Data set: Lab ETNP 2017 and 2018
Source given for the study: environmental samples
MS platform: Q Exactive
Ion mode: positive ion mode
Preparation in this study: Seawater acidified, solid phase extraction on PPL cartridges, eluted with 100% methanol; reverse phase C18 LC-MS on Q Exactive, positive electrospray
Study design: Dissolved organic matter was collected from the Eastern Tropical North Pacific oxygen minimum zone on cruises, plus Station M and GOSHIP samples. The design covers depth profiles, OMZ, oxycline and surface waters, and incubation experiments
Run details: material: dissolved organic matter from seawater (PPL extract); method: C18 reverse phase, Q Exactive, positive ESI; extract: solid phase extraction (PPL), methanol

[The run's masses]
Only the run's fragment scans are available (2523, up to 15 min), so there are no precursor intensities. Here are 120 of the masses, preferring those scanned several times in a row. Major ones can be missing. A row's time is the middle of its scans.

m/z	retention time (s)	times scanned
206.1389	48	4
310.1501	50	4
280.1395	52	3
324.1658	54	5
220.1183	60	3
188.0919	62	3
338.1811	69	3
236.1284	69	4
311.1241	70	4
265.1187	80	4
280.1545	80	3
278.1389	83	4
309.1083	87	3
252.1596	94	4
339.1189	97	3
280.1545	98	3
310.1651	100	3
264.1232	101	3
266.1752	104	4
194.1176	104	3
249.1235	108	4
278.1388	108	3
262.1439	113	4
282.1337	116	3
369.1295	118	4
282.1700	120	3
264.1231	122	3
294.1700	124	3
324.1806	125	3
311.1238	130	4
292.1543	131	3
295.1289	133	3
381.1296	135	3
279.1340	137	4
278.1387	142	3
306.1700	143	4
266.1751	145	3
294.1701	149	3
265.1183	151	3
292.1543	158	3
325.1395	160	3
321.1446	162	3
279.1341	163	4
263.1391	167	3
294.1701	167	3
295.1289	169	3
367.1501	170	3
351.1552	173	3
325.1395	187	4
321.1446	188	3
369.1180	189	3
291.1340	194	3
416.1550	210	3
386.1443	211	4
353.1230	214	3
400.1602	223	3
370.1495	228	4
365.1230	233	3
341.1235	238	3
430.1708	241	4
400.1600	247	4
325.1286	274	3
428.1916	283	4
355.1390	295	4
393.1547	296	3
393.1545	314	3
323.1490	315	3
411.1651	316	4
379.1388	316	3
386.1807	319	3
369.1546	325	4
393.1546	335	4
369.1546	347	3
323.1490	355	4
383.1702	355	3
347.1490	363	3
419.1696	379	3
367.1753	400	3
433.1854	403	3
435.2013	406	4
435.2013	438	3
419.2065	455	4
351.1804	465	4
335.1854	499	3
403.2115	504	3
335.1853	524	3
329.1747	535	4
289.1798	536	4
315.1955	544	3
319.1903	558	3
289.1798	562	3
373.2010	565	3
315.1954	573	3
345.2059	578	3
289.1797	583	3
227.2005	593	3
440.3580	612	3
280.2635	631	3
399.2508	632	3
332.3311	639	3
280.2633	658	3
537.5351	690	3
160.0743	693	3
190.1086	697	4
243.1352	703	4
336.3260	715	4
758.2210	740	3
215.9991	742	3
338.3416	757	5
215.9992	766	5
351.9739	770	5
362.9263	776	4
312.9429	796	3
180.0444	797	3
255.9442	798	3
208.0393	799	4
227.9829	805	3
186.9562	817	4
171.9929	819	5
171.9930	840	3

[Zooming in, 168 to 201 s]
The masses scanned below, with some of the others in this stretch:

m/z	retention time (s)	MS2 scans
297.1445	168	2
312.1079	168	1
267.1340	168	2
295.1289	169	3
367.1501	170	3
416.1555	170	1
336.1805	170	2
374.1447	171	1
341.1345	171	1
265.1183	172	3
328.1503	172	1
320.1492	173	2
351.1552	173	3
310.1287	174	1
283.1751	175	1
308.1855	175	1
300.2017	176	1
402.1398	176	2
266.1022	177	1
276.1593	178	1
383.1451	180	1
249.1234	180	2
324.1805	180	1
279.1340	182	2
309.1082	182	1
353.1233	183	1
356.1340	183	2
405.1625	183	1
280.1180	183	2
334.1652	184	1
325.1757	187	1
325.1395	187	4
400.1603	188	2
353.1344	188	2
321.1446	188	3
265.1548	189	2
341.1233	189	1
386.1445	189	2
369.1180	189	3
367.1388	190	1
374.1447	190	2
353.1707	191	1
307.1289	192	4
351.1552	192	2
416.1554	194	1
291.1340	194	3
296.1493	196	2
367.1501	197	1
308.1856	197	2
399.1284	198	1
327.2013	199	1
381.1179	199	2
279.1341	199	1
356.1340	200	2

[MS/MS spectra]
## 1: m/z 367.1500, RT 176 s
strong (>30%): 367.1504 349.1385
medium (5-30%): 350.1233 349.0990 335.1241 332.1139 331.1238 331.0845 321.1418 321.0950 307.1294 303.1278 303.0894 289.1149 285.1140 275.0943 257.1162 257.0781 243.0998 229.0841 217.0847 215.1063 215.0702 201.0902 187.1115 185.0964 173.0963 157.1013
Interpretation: Mass differences fit NH3 to 350.1233, H2O to 349.1385, CH4O to 335.1241, C2H4O2 to 307.1294. Best ion formula, uncertain: C17H23N2O7+. A better scan would help confirm this.

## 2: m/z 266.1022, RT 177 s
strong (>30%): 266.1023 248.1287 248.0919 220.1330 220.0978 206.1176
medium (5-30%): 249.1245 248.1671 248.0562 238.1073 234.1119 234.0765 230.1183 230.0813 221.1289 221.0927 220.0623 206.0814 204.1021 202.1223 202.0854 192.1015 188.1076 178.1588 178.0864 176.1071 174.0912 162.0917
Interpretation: Mass differences fit H2O to 248.0919, CH2O2 to 220.0978, CH2O2 + H2O to 202.0854, C2H2O3 to 192.1015. Ion C13H16NO5+, likely [M+H]+ of C13H15NO5; structure open.

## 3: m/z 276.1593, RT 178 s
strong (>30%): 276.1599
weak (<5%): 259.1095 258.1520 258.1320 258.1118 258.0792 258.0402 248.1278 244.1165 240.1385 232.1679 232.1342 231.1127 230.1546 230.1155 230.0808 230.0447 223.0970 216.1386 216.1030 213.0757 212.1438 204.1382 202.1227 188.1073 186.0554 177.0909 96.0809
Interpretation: Mass differences fit 2 H2O to 240.1385, CH2O2 to 230.1546, C2H4O2 to 216.1386, CH2O2 + H2O to 212.1438. Best ion formula, uncertain: C16H22NO3+.

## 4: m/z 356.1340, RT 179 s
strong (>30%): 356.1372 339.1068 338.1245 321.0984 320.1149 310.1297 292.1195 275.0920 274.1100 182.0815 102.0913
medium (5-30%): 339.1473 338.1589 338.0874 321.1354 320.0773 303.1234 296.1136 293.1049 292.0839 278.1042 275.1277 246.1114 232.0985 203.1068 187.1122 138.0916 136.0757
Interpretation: Mass differences fit NH3 to 339.1068, H2O to 338.1245, CH2O2 to 310.1297, C2H4O2 to 296.1136. Low-mass fragments fit 138.0916 C8H12NO+, 136.0757 C8H10NO+, 102.0913 C5H12NO+. Often a marker: 136.0757 (tyrosine immonium); isomers are possible. Candidate ion formulas, none certain: C16H22NO8+ 0.92.

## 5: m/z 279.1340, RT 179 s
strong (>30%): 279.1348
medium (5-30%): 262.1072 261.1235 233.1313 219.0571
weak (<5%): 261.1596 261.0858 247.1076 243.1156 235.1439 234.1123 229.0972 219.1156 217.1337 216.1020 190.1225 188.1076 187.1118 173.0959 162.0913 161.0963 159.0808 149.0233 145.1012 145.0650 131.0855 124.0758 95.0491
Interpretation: Mass differences fit NH3 to 262.1072, H2O to 261.1235, CH4O to 247.1076, CO2 to 235.1439. Best ion formula, uncertain: C14H19N2O4+. A better scan would help confirm this.

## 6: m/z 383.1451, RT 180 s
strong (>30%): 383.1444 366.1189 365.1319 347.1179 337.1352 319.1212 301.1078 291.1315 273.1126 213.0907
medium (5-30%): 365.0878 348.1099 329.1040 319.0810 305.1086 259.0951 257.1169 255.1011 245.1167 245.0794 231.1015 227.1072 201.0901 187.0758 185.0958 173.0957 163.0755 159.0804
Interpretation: Mass differences fit NH3 to 366.1189. Best ion formula, uncertain: C17H23N2O8+.

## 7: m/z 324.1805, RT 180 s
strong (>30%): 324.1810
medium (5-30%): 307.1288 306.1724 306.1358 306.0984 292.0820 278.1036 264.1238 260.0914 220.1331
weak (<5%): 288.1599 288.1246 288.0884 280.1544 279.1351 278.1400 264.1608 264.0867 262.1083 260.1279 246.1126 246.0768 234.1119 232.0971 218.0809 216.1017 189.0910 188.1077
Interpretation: Mass differences fit 2 H2O to 288.1599, C2H6O to 278.1400. Best ion formula, uncertain: C17H26NO5+. A better scan would help confirm this.

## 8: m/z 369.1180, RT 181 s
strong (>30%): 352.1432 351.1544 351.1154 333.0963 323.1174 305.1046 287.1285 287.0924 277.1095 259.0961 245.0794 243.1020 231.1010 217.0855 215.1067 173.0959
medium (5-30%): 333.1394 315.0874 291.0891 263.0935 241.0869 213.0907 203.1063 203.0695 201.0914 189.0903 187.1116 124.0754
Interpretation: Mass differences fit 2 H2O to 333.0963, 3 H2O to 315.0874. Best ion formula, uncertain: C17H21O9+.

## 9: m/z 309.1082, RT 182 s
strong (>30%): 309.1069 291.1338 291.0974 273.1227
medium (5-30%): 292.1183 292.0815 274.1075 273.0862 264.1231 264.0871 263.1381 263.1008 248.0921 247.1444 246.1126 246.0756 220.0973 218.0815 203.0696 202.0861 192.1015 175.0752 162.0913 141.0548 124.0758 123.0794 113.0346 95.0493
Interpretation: Mass differences fit NH3 to 292.0815, H2O to 291.0974, 2 H2O to 273.0862, CH3NO to 264.0871. Best ion formula, uncertain: C14H17N2O6+.

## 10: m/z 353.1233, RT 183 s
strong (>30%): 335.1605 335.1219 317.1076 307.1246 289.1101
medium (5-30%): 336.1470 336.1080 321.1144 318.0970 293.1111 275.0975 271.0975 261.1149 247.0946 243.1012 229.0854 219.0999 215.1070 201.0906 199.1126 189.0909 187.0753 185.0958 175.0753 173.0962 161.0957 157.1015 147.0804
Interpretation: Best ion formula, uncertain: C17H21O8+.

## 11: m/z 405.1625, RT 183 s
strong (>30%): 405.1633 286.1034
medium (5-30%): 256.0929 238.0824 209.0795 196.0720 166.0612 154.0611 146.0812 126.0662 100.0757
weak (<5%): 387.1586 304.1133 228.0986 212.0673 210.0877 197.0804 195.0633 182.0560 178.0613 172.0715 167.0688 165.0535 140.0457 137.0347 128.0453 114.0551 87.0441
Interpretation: Low-mass fragments fit 154.0611 C6H8N3O2+, 146.0812 C6H12NO3+, 126.0662 C5H8N3O+, 100.0757 C5H10NO+. Candidate ion formulas, none certain: C15H25N4O9+ 0.11.

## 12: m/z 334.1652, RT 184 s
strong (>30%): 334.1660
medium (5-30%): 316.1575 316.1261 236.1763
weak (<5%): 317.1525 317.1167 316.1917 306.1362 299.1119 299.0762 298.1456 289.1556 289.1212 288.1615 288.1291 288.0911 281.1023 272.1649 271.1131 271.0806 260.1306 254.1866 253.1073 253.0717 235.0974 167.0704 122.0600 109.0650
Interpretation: Best ion formula, uncertain: C18H24NO5+. A better scan would help confirm this.

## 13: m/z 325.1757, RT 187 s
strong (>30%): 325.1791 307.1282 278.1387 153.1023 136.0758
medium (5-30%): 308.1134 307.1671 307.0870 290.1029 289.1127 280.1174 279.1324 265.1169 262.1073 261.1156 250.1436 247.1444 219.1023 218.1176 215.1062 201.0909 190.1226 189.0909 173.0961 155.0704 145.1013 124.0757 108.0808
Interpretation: Mass differences fit C2H7N to 280.1174, C2H5NO2 to 250.1436. Low-mass fragments fit 155.0704 C8H11O3+, 153.1023 C8H13N2O+, 136.0758 C8H10NO+, 124.0757 C7H10NO+, 108.0808 C7H10N+. Often a marker: 136.0758 (tyrosine immonium); isomers are possible.

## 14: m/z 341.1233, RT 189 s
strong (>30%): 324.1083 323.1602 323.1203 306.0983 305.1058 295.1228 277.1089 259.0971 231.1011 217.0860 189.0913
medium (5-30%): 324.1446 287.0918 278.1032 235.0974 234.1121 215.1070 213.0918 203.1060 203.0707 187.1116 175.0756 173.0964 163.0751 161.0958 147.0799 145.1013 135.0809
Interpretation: Mass differences fit 3 H2O to 287.0918. Ion C16H21O8+, likely [M+H]+ of C16H20O8; structure open.

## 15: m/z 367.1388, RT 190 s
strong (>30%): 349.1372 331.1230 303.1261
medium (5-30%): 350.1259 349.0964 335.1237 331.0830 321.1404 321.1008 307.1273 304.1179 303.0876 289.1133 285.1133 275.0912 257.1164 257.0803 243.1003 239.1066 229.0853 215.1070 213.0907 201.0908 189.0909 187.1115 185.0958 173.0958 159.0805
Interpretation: Ion formula C18H23O8+; adduct and structure open. A better scan would help confirm this.

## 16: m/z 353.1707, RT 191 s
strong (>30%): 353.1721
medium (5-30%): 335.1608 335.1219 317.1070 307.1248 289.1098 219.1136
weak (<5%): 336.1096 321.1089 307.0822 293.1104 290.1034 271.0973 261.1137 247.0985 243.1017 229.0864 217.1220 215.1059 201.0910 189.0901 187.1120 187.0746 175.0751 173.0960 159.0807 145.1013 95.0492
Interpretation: Mass differences fit H2O to 335.1608. Best ion formula, uncertain: C17H25N2O6+. A better scan would help confirm this.
Possible structures for C17H24N2O6 [M+H]+ (probability): CCn1c(=O)c(=O)n(CC(O)C(O)C(O)CO)c2cc(C)c(C)cc21 0.16; COC(=O)CCN(CCOC(C)=O)c1cc(NC(C)=O)ccc1OC 0.05; none of these 0.79

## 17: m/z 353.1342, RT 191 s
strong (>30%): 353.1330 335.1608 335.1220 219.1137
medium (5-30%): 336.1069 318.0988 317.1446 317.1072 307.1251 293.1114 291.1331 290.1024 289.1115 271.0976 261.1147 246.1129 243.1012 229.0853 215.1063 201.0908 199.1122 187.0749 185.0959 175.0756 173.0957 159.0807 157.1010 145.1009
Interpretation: Best ion formula, uncertain: C16H21N2O7+.

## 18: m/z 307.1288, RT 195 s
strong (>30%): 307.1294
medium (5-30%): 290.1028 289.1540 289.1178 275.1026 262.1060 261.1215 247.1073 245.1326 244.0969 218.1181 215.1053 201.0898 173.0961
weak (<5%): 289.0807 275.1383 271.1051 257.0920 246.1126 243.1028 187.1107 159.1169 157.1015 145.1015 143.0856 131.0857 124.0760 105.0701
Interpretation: Mass differences fit NH3 to 290.1028, H2O to 289.1178, CH4O to 275.1026, C2H4O2 to 247.1073. Best ion formula, uncertain: C15H19N2O5+.

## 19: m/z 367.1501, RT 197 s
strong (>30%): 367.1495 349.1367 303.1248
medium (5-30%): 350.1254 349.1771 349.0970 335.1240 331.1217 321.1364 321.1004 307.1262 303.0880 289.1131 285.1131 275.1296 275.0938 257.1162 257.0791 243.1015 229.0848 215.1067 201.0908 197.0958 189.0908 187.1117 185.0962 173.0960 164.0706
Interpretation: Mass differences fit CH4O to 335.1240, C8H13NO5 to 164.0706. Best ion formula, uncertain: C17H23N2O7+. A better scan would help confirm this.

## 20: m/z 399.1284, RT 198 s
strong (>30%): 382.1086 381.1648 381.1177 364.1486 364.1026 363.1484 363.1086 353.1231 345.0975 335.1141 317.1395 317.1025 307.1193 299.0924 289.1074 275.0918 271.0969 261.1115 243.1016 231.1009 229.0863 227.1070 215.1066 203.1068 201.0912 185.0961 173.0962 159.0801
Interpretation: Probably not a sample metabolite as such: calcium adduct ion, CaC15H28O8Na+.

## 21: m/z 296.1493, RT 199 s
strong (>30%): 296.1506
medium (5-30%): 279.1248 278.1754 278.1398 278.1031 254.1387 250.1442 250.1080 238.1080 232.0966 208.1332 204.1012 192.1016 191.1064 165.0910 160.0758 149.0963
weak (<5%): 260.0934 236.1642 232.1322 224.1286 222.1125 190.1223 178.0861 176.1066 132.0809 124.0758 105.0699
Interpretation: Mass differences fit H2O to 278.1398, C2H2O to 254.1387, CH2O2 to 250.1442, C2H6O to 250.1080. Ion C15H22NO5+, likely [M+H]+ of C15H21NO5; structure open.

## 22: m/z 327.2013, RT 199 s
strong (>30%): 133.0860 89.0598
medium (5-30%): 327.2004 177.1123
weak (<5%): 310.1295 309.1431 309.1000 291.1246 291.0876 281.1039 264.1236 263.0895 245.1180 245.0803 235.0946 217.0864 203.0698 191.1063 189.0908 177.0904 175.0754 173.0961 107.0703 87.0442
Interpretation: Likely heptaethylene glycol, OCCOCCOCCOCCOCCOCCOCCO or a close isomer (C14H30O8, [M+H]+).
Possible structures for C14H30O8 [M+H]+ (probability): heptaethylene glycol, OCCOCCOCCOCCOCCOCCOCCO 0.14; none of these 0.86

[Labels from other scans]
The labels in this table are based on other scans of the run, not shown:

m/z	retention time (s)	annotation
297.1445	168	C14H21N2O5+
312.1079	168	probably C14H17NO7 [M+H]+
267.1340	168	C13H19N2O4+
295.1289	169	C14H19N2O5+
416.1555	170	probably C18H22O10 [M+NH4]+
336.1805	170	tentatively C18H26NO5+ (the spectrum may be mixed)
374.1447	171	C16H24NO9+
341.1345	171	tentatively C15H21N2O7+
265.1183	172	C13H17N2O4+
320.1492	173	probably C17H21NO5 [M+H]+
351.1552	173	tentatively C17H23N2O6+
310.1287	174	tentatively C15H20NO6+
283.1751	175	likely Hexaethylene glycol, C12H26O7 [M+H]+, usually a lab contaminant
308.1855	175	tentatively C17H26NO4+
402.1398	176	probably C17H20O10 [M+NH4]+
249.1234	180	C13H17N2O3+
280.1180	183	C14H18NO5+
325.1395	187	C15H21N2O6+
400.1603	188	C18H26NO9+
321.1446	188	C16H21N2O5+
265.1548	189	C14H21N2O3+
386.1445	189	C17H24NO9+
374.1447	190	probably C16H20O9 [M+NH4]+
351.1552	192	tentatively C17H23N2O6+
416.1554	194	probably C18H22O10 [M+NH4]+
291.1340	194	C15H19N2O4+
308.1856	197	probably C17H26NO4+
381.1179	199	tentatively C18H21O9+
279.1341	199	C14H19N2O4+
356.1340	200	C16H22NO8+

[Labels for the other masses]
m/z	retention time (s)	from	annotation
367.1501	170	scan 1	tentatively C17H23N2O7+
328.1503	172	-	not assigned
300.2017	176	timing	probably [M+NH4]+ of the molecule that gives 283.1751 (likely Hexaethylene glycol), usually a lab contaminant
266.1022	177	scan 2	probably C13H15NO5 [M+H]+
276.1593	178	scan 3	tentatively C16H22NO3+
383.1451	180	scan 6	tentatively C17H23N2O8+
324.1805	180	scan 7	tentatively C17H26NO5+
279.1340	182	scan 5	tentatively C14H19N2O4+
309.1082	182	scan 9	tentatively C14H17N2O6+
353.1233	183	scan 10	tentatively C17H21O8+
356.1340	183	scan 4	not assigned
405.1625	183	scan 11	not assigned
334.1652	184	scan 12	tentatively C18H24NO5+
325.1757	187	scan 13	not assigned
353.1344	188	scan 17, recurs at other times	tentatively C16H21N2O7+ (perhaps background, or a peak's tail)
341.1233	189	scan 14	probably C16H20O8 [M+H]+
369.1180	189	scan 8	tentatively C17H21O9+
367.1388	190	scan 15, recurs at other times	probably C18H23O8+ (perhaps background, or a peak's tail)
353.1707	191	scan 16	tentatively C17H25N2O6+
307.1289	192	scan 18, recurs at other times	tentatively C15H19N2O5+ (perhaps background, or a peak's tail)
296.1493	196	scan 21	probably C15H21NO5 [M+H]+
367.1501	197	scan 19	tentatively C17H23N2O7+
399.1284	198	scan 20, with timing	probably [M+H]+ of the molecule that gives 416.1554 (C18H22O10)
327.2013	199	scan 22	likely heptaethylene glycol or an isomer, C14H30O8 [M+H]+, usually a lab contaminant

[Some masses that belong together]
- At 175 s, 2 masses probably come from one molecule, likely Hexaethylene glycol (C12H26O7), usually a lab contaminant: 283.1751 [M+H]+ and 300.2017 [M+NH4]+.
- At 194 s, 2 masses probably come from one molecule, C18H22O10: 416.1554 [M+NH4]+ and 399.1284 [M+H]+.